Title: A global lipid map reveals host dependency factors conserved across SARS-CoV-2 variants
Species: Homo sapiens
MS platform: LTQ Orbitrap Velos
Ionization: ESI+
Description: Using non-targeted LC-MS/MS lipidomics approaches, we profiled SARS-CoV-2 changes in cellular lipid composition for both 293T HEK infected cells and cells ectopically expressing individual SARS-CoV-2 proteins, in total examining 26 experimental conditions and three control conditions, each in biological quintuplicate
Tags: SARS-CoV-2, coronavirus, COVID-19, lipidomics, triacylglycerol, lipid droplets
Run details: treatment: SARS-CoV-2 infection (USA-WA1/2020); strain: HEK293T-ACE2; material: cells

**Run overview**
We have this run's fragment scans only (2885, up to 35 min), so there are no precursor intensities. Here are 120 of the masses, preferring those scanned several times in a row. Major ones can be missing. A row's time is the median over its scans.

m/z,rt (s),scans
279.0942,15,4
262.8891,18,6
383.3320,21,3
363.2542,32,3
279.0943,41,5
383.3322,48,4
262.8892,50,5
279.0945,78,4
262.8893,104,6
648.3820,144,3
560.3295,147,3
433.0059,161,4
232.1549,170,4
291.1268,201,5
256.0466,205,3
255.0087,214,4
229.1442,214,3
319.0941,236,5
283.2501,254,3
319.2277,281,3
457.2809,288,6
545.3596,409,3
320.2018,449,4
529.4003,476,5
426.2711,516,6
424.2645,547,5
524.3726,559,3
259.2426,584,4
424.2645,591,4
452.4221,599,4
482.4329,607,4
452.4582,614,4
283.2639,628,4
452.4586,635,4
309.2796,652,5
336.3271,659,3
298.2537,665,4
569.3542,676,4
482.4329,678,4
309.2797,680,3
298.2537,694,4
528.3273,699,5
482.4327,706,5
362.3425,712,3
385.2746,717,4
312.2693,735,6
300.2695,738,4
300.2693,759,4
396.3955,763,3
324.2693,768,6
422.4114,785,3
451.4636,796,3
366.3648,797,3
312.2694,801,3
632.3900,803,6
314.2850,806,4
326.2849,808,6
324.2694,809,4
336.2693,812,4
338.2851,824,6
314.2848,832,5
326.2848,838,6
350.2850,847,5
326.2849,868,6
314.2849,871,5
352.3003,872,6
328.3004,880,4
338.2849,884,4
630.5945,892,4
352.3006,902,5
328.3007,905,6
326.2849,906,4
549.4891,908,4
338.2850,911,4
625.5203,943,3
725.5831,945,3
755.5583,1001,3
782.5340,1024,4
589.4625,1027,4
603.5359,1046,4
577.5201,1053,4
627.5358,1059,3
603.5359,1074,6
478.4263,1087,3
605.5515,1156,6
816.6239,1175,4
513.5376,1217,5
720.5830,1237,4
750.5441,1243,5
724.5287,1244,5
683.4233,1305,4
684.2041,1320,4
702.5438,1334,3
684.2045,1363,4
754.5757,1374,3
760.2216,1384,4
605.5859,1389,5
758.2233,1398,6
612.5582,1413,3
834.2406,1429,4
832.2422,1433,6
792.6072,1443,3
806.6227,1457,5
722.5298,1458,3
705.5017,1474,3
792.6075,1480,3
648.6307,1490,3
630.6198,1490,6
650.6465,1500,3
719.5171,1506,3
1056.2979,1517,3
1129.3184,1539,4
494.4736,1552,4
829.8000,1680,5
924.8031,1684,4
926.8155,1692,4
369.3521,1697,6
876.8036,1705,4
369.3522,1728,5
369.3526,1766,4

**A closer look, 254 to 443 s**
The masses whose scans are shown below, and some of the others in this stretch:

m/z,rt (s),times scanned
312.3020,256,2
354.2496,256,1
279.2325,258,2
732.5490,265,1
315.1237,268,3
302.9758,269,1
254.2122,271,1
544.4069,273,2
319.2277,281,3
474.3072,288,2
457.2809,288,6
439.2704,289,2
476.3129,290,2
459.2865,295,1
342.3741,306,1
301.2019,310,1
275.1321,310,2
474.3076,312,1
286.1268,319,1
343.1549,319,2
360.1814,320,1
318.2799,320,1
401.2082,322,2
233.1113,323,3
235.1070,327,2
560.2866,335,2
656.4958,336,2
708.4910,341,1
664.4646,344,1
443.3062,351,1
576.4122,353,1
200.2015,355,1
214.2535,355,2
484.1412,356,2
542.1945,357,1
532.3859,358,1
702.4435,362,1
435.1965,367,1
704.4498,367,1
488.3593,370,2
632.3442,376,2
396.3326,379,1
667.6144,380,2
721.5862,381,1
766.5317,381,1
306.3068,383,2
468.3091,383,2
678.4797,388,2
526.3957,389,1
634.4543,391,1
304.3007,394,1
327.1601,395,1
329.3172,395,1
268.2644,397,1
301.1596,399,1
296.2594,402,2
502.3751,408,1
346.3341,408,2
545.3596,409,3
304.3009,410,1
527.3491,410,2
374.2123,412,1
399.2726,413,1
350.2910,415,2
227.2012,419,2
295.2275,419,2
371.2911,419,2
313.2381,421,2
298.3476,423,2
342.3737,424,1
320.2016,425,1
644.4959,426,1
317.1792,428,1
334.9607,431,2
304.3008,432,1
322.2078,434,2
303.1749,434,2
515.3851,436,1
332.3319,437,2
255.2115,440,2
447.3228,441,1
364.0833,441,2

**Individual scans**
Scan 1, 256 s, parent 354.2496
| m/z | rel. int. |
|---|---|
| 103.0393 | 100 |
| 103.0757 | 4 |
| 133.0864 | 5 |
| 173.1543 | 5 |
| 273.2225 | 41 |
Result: Likely formula C16H32O7 ([M+NH4]+, ion C16H36NO7+). Estimated probability 0.97.
Ranked candidates for C16H32O7 [M+NH4]+: 2-[2-[2-[2-(2-hexoxyethoxy)ethoxy]ethoxy]ethoxy]acetic acid, CCCCCCOCCOCCOCCOCCOCC(=O)O 0.43 | CCCCCCOCCOCCOCCOCCOC(=O)OC (in silico) 0.03 | none of these 0.54
Peaks: 103.0393 C4H7O3+ | 103.0757 C5H11O2+ | 133.0864 C6H13O3+ | 173.1543 C10H21O2+

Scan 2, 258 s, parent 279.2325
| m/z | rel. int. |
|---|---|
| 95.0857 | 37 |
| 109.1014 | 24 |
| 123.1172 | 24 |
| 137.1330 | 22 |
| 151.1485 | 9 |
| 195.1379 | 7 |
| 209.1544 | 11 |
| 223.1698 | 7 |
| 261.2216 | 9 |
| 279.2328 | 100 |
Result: The ion is C18H31O2+. Estimated probability 1.00.
Peaks: 95.0857 C7H11+ | 109.1014 C8H13+ | 123.1172 C9H15+ | 137.1330 C10H17+ | 151.1485 C11H19+ | 195.1379 C12H19O2+ (loss of C6H12) | 209.1544 C13H21O2+ (loss of C5H10) | 223.1698 C14H23O2+ (loss of C4H8) | 261.2216 C18H29O+ (loss of H2O) | 279.2328 C18H31O2+ (precursor)

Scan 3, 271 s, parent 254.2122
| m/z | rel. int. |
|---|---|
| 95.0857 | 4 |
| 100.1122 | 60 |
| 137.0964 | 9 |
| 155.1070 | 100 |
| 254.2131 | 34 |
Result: The ion is C15H28NO2+. Estimated probability 0.99.
Peaks: 95.0857 C7H11+ | 100.1122 C6H14N+ | 137.0964 C9H13O+ | 155.1070 C9H15O2+ (loss of C6H13N) | 254.2131 C15H28NO2+ (precursor)

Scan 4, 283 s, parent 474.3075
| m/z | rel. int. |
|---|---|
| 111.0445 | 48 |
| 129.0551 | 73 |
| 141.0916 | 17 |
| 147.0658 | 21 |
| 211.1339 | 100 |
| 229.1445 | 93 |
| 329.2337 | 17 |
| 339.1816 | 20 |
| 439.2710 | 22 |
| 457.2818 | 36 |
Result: The ion is C24H44NO8+. Estimated probability 0.97.
Peaks: 111.0445 C6H7O2+ | 129.0551 C6H9O3+ | 141.0916 C8H13O2+ | 147.0658 C6H11O4+ | 211.1339 C12H19O3+ | 229.1445 C12H21O4+ | 329.2337 C18H33O5+ | 439.2710 C24H39O7+ (loss of H2O + NH3) | 457.2818 C24H41O8+ (loss of NH3)

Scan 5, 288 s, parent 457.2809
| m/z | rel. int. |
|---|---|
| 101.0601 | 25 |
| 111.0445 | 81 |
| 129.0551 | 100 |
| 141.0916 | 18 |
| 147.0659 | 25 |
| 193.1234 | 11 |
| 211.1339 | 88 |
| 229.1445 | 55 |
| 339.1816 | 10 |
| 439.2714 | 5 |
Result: Best ion formula, uncertain: C24H41O8+. Estimated probability 0.82.
Peaks: 101.0601 C5H9O2+ | 111.0445 C6H7O2+ | 129.0551 C6H9O3+ | 141.0916 C8H13O2+ | 147.0659 C6H11O4+ | 193.1234 C12H17O2+ | 211.1339 C12H19O3+ | 229.1445 C12H21O4+ | 339.1816 C18H27O6+ | 439.2714 C24H39O7+ (loss of H2O)

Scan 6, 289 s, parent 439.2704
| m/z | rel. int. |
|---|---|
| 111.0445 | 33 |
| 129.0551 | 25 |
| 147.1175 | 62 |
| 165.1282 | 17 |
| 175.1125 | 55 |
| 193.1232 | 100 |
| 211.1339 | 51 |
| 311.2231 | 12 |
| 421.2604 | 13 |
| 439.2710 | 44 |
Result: The ion is C24H39O7+. Estimated probability 0.96.
Peaks: 111.0445 C6H7O2+ | 129.0551 C6H9O3+ | 147.1175 C11H15+ | 165.1282 C11H17O+ | 175.1125 C12H15O+ | 193.1232 C12H17O2+ | 211.1339 C12H19O3+ | 311.2231 C18H31O4+ | 421.2604 C24H37O6+ (loss of H2O) | 439.2710 C24H39O7+ (precursor)

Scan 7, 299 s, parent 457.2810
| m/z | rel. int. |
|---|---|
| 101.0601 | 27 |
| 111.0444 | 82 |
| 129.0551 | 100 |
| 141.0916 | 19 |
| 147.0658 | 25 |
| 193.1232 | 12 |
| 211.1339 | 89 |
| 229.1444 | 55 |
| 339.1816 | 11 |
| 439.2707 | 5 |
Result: Best ion formula, uncertain: C24H41O8+. Estimated probability 0.82.
Peaks: 101.0601 C5H9O2+ | 111.0444 C6H7O2+ | 129.0551 C6H9O3+ | 141.0916 C8H13O2+ | 147.0658 C6H11O4+ | 193.1232 C12H17O2+ | 211.1339 C12H19O3+ | 229.1444 C12H21O4+ | 339.1816 C18H27O6+ | 439.2707 C24H39O7+ (loss of H2O)

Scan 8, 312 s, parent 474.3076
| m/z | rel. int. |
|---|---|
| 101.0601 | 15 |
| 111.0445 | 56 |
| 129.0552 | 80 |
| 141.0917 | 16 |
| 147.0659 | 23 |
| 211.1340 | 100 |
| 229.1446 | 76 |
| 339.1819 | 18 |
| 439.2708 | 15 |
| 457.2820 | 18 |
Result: The ion is C24H44NO8+. Estimated probability 0.97.
Peaks: 101.0601 C5H9O2+ | 111.0445 C6H7O2+ | 129.0552 C6H9O3+ | 141.0917 C8H13O2+ | 147.0659 C6H11O4+ | 211.1340 C12H19O3+ | 229.1446 C12H21O4+ | 439.2708 C24H39O7+ (loss of H2O + NH3) | 457.2820 C24H41O8+ (loss of NH3)

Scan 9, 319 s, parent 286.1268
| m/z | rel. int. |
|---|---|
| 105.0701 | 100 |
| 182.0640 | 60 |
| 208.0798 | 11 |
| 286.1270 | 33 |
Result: Likely formula C17H19NOS ([M+H]+, ion C17H20NOS+). Estimated probability 0.94. Class: Benzene and substituted derivatives.
Peaks: 105.0701 C8H9+ | 182.0640 C9H12NOS+ | 208.0798 C11H14NOS+ (loss of C6H6) | 286.1270 C17H20NOS+ (precursor)

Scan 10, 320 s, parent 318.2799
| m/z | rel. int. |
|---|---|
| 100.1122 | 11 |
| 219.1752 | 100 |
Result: The ion is C21H36NO+. Estimated probability 0.99.
Peaks: 100.1122 C6H14N+ | 219.1752 C15H23O+ (loss of C6H13N)

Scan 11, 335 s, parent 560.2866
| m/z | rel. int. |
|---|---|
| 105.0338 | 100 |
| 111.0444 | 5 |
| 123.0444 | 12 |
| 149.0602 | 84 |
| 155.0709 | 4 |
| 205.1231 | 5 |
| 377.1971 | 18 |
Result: Likely formula C30H38O9 ([M+NH4]+, ion C30H42NO9+). Estimated probability 0.82.
Peaks: 105.0338 C7H5O+ | 111.0444 C6H7O2+ | 123.0444 C7H7O2+ | 149.0602 C9H9O2+ | 155.0709 C8H11O3+ | 205.1231 C13H17O2+ | 377.1971 C21H29O6+

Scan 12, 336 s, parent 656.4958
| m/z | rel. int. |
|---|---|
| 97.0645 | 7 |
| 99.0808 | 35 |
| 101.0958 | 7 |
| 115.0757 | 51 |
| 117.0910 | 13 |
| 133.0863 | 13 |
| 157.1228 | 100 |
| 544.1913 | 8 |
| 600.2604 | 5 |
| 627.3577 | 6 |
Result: Likely formula C33H66O11 ([M+NH4]+, ion C33H70NO11+). Estimated probability 0.78.
Ranked candidates for C33H66O11 [M+NH4]+: C=CCOCC(C)OCC(C)OCC(C)OCC(C)OCC(C)OCC(C)OCC(C)OCC(C)OCC(C)OCC(C)O (in silico) 0.09 | C=CCOC(C)COC(C)COC(C)COC(C)COC(C)COC(C)COC(C)COC(C)COC(C)COC(C)CO (in silico) 0.06 | C=CCOCCCOCCCOCCCOCCCOCCCOCCCOCCCOCCCOCCCOCC(C)O 0.05 | CCC(C)(C)C(=O)OCC(C)OCC(C)OCC(C)OCC(C)OCC(C)OCC(C)OCC(C)OCC(C)OCC(C)O 0.03 | none of these 0.77
Peaks: 97.0645 C6H9O+ | 99.0808 C6H11O+ | 101.0958 C6H13O+ | 115.0757 C6H11O2+ | 117.0910 C6H13O2+ | 133.0863 C6H13O3+ | 157.1228 C9H17O2+

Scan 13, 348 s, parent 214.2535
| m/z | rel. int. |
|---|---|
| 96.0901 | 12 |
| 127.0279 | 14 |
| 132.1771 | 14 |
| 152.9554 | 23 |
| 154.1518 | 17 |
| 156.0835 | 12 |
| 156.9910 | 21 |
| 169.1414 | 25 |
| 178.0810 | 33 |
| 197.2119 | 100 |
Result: Best ion formula, uncertain: C14H32N+. Some main peaks are unassigned, so the spectrum may be mixed.

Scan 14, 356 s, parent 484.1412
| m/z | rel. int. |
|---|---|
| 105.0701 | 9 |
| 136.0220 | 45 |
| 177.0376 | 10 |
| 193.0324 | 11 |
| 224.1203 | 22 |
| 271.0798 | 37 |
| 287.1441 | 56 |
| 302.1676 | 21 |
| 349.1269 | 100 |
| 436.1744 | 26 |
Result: Formula candidates: C23H27NNaO7S+ 0.65. If right, neutral C23H27NO7S, [M+Na]+. If C23H27NNaO7S+: fragments: 436.1744 C23H27NNaO6+, 136.0220 C7H6NS+, 105.0701 C8H9+.

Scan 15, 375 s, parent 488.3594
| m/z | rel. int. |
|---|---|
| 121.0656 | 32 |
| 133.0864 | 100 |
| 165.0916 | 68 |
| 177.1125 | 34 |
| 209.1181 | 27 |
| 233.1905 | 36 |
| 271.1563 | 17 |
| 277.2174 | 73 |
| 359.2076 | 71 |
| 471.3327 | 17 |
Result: Likely CC(C)(C)CC(C)(C)c1ccc(OCCOCCOCCOCCOCCOCCO)cc1 (C26H46O7, [M+NH4]+). Estimated probability 0.73. Class: Benzene and substituted derivatives.
Ranked candidates for C26H46O7 [M+NH4]+: CC(C)(C)CC(C)(C)c1ccc(OCCOCCOCCOCCOCCOCCO)cc1 0.73 | none of these 0.27
Peaks: 121.0656 C8H9O+ | 165.0916 C10H13O2+ | 209.1181 C12H17O3+ | 233.1905 C16H25O+ | 359.2076 C18H31O7+ | 471.3327 C26H47O7+ (loss of NH3)

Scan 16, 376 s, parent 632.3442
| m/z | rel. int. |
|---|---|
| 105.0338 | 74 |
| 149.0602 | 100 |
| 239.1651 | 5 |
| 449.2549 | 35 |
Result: Likely formula C34H46O10 ([M+NH4]+, ion C34H50NO10+). Estimated probability 0.95. Class: Benzene and substituted derivatives.
Ranked candidates for C34H46O10 [M+NH4]+: O=C(CCCCCCCCCCC(=O)OCCOCCOC(=O)c1ccccc1)OCCOCCOC(=O)c1ccccc1 (in silico) 0.21 | none of these 0.79
Peaks: 105.0338 C7H5O+ | 149.0602 C9H9O2+ | 239.1651 C14H23O3+ | 449.2549 C25H37O7+

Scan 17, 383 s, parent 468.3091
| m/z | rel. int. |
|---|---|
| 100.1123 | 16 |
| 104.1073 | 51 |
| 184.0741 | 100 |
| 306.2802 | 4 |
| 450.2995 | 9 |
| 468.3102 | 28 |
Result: Fragments are those of a lysophosphatidylcholine. Mass fits LPC 14:0, C22H46NO7P, as [M+H]+. The spectrum gives chain length, not branching or attachment site.
Peaks: 100.1123 C6H14N+ | 104.1073 C5H14NO+ | 184.0741 C5H15NO4P+ | 306.2802 C20H36NO+ | 450.2995 C22H45NO6P+ (loss of H2O) | 468.3102 C22H47NO7P+ (precursor)

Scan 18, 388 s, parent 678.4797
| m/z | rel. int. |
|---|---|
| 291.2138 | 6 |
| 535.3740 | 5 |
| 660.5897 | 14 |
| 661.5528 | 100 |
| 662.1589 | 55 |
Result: The ion is C35H68NO11+. This scan alone may not settle the call. Some main peaks are unassigned, so the spectrum may be mixed.

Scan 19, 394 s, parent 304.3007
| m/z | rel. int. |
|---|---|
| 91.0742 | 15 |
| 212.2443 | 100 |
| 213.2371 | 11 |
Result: Best ion formula, uncertain: C21H38N+. Some main peaks are unassigned, so the spectrum may be mixed.

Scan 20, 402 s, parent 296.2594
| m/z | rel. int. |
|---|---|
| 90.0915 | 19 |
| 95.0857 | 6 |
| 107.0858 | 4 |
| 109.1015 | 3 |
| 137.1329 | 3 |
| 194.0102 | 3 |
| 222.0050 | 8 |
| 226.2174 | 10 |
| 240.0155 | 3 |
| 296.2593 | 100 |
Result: Best ion formula, uncertain: C18H34NO2+. Estimated probability 0.74.
Peaks: 90.0915 C4H12NO+ | 95.0857 C7H11+ | 107.0858 C8H11+ | 109.1015 C8H13+ | 137.1329 C10H17+ | 226.2174 C14H28NO+ (loss of C4H6O) | 296.2593 C18H34NO2+ (precursor)

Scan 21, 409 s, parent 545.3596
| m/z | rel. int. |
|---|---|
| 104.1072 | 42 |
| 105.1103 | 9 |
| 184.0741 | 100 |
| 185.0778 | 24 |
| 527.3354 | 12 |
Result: Formula candidates: C31H49N2O6+ 0.43. Small ions: 104.1072 C5H14NO+. Possible markers: 104.1072 (choline).

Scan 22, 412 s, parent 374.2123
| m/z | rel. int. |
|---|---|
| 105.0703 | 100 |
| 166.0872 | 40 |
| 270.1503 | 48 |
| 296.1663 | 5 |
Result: The ion is C25H28NO2+. Estimated probability 0.98.
Peaks: 105.0703 C8H9+ | 166.0872 C9H12NO2+ | 270.1503 C17H20NO2+ | 296.1663 C19H22NO2+ (loss of C6H6)

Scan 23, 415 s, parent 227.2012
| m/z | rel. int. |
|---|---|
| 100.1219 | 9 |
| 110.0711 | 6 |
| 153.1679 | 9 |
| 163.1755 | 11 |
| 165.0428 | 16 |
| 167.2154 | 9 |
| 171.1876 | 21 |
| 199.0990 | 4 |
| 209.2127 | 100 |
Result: The ion is C14H27O2+. This scan alone may not settle the call. Some main peaks are unassigned, so the spectrum may be mixed.

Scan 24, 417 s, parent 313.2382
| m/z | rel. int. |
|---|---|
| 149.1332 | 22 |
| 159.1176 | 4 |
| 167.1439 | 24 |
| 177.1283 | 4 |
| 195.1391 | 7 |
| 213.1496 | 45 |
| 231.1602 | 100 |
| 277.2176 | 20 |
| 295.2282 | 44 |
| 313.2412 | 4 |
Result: The ion is C18H33O4+. Estimated probability 1.00.
Ranked candidates for C18H32O4 [M+H]+: C=CCCCCOC(=O)CCCCCCCCCCC(=O)O (in silico) 0.07 | 1,8-dioxacycloicosane-9,20-dione, O=C1CCCCCCCCCCC(=O)OCCCCCCO1 0.05 | none of these 0.88
Peaks: 149.1332 C11H17+ | 159.1176 C12H15+ | 167.1439 C11H19O+ | 195.1391 C12H19O2+ | 213.1496 C12H21O3+ | 231.1602 C12H23O4+ (loss of C6H10) | 277.2176 C18H29O2+ (loss of 2 H2O) | 295.2282 C18H31O3+ (loss of H2O) | 313.2412 C18H33O4+ (precursor)

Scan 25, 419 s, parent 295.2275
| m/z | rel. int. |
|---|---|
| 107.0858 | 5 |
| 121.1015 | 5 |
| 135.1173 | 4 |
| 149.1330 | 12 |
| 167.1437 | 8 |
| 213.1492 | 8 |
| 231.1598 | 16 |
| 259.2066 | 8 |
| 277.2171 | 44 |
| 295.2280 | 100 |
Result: The ion is C18H31O3+. Estimated probability 1.00.
Peaks: 107.0858 C8H11+ | 121.1015 C9H13+ | 135.1173 C10H15+ | 149.1330 C11H17+ | 167.1437 C11H19O+ | 213.1492 C12H21O3+ (loss of C6H10) | 259.2066 C18H27O+ (loss of 2 H2O) | 277.2171 C18H29O2+ (loss of H2O) | 295.2280 C18H31O3+ (precursor)

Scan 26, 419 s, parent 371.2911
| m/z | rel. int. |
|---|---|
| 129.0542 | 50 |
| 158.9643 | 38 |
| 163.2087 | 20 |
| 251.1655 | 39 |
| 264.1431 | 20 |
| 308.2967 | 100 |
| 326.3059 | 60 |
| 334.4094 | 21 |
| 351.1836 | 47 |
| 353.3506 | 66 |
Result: Best ion formula, uncertain: C20H39N2O4+. Another ion of the same compound would help confirm this. Some main peaks are unassigned, so the spectrum may be mixed.

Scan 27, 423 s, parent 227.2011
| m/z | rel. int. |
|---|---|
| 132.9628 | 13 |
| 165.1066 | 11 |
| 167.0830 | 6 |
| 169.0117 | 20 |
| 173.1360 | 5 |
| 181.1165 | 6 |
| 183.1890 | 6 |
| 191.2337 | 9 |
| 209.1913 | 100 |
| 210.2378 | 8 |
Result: The ion is C14H27O2+. Estimated probability 0.93.
Peaks: 209.1913 C14H25O+ (loss of H2O)

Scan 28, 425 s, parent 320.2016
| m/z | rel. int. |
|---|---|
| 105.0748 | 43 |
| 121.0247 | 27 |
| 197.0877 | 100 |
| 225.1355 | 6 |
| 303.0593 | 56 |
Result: The ion is C22H26NO+. This scan alone may not settle the call. Some main peaks are unassigned, so the spectrum may be mixed.

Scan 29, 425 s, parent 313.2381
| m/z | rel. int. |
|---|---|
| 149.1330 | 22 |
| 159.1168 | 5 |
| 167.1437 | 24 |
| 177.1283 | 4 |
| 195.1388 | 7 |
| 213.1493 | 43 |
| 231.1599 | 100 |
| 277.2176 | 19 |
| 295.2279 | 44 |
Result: The ion is C18H33O4+. Estimated probability 1.00.
Ranked candidates for C18H32O4 [M+H]+: C=CCCCCOC(=O)CCCCCCCCCCC(=O)O (in silico) 0.07 | 1,8-dioxacycloicosane-9,20-dione, O=C1CCCCCCCCCCC(=O)OCCCCCCO1 0.05 | none of these 0.88
Peaks: 149.1330 C11H17+ | 159.1168 C12H15+ | 167.1437 C11H19O+ | 195.1388 C12H19O2+ | 213.1493 C12H21O3+ | 231.1599 C12H23O4+ (loss of C6H10) | 277.2176 C18H29O2+ (loss of 2 H2O) | 295.2279 C18H31O3+ (loss of H2O)

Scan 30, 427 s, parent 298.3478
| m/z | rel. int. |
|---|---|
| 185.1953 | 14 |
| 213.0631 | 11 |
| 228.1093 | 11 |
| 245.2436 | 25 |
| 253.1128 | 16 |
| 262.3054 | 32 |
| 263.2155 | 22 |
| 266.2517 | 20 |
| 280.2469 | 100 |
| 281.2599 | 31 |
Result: Best ion formula, uncertain: C20H44N+. This scan alone may not settle the call. Some main peaks are unassigned, so the spectrum may be mixed.

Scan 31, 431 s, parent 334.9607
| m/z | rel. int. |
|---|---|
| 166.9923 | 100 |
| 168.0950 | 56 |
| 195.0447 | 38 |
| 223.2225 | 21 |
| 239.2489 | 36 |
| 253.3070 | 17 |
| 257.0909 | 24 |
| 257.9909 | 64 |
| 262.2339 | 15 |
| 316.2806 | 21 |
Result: Reads as inorganic or metal-containing ion. This scan alone may not settle the call. Estimated probability 0.78.

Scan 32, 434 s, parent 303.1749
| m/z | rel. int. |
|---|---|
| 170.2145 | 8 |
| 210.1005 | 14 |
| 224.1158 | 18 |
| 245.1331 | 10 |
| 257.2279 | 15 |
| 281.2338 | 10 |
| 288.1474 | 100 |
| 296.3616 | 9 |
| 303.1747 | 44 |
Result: Best ion formula, uncertain: C22H23O+. Another ion of the same compound would help confirm this.

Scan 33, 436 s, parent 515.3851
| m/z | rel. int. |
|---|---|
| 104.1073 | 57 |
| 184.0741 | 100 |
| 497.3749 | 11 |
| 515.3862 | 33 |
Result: Formula C31H50N2O4 ([M+H]+), rings plus double bonds: 8. No structure assigned.
Peaks: 104.1073 C5H14NO+ | 497.3749 C31H49N2O3+ (loss of H2O) | 515.3862 C31H51N2O4+ (precursor)

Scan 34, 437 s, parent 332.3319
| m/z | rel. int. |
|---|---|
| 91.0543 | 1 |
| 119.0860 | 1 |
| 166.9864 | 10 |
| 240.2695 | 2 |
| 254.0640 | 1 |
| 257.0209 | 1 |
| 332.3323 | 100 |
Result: The ion is C23H42N+.

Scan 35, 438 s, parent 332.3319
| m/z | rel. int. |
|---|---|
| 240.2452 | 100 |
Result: The ion is C23H42N+. This scan alone may not settle the call. Some main peaks are unassigned, so the spectrum may be mixed.

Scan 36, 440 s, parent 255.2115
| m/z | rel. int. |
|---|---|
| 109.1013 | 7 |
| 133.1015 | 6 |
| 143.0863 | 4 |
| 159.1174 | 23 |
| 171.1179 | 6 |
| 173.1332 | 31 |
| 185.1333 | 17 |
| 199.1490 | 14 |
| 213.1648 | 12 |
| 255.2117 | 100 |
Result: The ion is C19H27+. Estimated probability 1.00.
Ranked candidates: 18-Norabieta-8,11,13-trien-4-ol, CC(C)c1ccc2c(c1)CCC1C(C)(O)CCCC21C as [M+H-H2O]+ 0.33 | C=C1CCCC2(C)c3ccc(C(C)C)cc3CCC12 as [M+H]+ 0.17 | CC1=CCC2(C)c3ccc(C(C)C)cc3CCC2C1 as [M+H]+ 0.04 | none of these 0.46
Peaks: 109.1013 C8H13+ | 133.1015 C10H13+ | 143.0863 C11H11+ | 159.1174 C12H15+ (loss of C7H12) | 171.1179 C13H15+ (loss of C6H12) | 173.1332 C13H17+ (loss of C6H10) | 185.1333 C14H17+ (loss of C5H10) | 199.1490 C15H19+ (loss of C4H8) | 213.1648 C16H21+ (loss of C3H6) | 255.2117 C19H27+ (precursor)

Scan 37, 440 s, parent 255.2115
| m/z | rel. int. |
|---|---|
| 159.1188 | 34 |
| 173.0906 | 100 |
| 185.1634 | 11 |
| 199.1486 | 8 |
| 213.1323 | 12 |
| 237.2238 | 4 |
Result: The ion is C19H27+. This scan alone may not settle the call. Some main peaks are unassigned, so the spectrum may be mixed.

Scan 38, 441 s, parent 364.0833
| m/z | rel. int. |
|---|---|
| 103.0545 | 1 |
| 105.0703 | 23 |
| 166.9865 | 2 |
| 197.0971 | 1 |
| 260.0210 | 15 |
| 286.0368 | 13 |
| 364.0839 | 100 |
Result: Likely formula C21H17NOS2 ([M+H]+, ion C21H18NOS2+). Estimated probability 0.98. Class: Benzothiazoles.
Peaks: 103.0545 C8H7+ | 105.0703 C8H9+ | 197.0971 C14H13O+ | 260.0210 C13H10NOS2+ | 286.0368 C15H12NOS2+ (loss of C6H6) | 364.0839 C21H18NOS2+ (precursor)

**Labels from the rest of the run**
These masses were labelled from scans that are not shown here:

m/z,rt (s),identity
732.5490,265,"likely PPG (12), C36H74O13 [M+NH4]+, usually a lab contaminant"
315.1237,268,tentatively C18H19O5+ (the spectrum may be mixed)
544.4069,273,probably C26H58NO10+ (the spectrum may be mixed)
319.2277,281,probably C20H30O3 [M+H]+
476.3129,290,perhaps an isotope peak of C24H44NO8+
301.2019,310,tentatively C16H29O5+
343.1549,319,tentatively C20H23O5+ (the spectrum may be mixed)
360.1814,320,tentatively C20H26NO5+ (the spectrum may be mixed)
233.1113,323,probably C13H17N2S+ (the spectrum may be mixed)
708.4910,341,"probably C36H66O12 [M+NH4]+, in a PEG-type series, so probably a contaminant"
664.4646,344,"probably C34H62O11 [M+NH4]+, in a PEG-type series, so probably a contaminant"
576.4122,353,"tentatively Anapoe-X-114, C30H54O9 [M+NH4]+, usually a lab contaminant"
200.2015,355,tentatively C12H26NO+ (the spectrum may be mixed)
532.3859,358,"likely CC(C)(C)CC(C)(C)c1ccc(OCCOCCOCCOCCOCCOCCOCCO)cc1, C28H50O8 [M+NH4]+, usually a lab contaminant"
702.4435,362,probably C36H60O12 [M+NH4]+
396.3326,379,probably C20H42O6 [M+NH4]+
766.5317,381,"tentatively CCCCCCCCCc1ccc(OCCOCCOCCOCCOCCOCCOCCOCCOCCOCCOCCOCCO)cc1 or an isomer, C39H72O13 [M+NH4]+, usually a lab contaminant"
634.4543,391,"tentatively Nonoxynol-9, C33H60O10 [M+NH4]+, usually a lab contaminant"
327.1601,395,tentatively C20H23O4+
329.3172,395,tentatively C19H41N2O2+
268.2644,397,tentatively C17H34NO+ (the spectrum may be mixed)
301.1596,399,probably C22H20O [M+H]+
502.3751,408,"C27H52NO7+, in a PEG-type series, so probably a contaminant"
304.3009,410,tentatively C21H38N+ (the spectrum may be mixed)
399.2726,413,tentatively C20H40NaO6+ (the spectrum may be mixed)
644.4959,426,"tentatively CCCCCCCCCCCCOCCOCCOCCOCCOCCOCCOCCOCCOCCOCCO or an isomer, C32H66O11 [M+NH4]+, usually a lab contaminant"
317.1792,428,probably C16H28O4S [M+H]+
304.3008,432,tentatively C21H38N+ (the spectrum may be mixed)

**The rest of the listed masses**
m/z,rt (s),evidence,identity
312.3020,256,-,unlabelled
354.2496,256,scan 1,probably C16H32O7 [M+NH4]+
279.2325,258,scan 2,C18H31O2+
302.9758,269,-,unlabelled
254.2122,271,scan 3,C15H28NO2+
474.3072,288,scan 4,C24H44NO8+
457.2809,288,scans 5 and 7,tentatively C24H41O8+
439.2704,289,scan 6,C24H39O7+
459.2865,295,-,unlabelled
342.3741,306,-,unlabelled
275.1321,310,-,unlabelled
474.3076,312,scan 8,C24H44NO8+
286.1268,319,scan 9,probably C17H19NOS [M+H]+
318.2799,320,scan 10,C21H36NO+
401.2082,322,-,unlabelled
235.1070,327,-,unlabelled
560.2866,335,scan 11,probably C30H38O9 [M+NH4]+
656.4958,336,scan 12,probably C33H66O11 [M+NH4]+
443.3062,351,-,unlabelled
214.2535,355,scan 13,tentatively C14H32N+ (the spectrum may be mixed)
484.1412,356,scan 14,unlabelled
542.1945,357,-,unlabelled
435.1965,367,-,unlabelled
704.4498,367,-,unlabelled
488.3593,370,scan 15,"likely CC(C)(C)CC(C)(C)c1ccc(OCCOCCOCCOCCOCCOCCO)cc1, C26H46O7 [M+NH4]+, usually a lab contaminant"
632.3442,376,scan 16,probably C34H46O10 [M+NH4]+
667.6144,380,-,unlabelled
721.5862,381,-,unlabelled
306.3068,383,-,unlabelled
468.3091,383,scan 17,"LPC 14:0, C22H46NO7P [M+H]+"
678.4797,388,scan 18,"probably C35H68NO11+ (the spectrum may be mixed), in a PEG-type series, so probably a contaminant"
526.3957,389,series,"likely a PEG-type polymer or detergent, one of a series 44.026 Da apart in neutral mass"
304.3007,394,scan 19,tentatively C21H38N+ (the spectrum may be mixed)
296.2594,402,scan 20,tentatively C18H34NO2+
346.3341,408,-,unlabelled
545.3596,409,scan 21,unlabelled
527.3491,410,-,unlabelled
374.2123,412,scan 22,C25H28NO2+
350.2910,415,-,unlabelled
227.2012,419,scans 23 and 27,probably C14H27O2+ (the spectrum may be mixed)
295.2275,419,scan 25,C18H31O3+
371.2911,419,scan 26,tentatively C20H39N2O4+ (the spectrum may be mixed)
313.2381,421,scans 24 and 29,C18H33O4+
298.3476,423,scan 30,tentatively C20H44N+ (the spectrum may be mixed)
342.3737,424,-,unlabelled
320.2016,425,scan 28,probably C22H26NO+ (the spectrum may be mixed)
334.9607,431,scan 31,probably an inorganic or metal-containing ion
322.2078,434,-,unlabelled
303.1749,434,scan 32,tentatively C22H23O+
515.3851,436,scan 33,probably C31H50N2O4 [M+H]+
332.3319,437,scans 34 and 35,probably C23H42N+
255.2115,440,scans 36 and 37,C19H27+
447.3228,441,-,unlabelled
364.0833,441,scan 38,probably C21H17NOS2 [M+H]+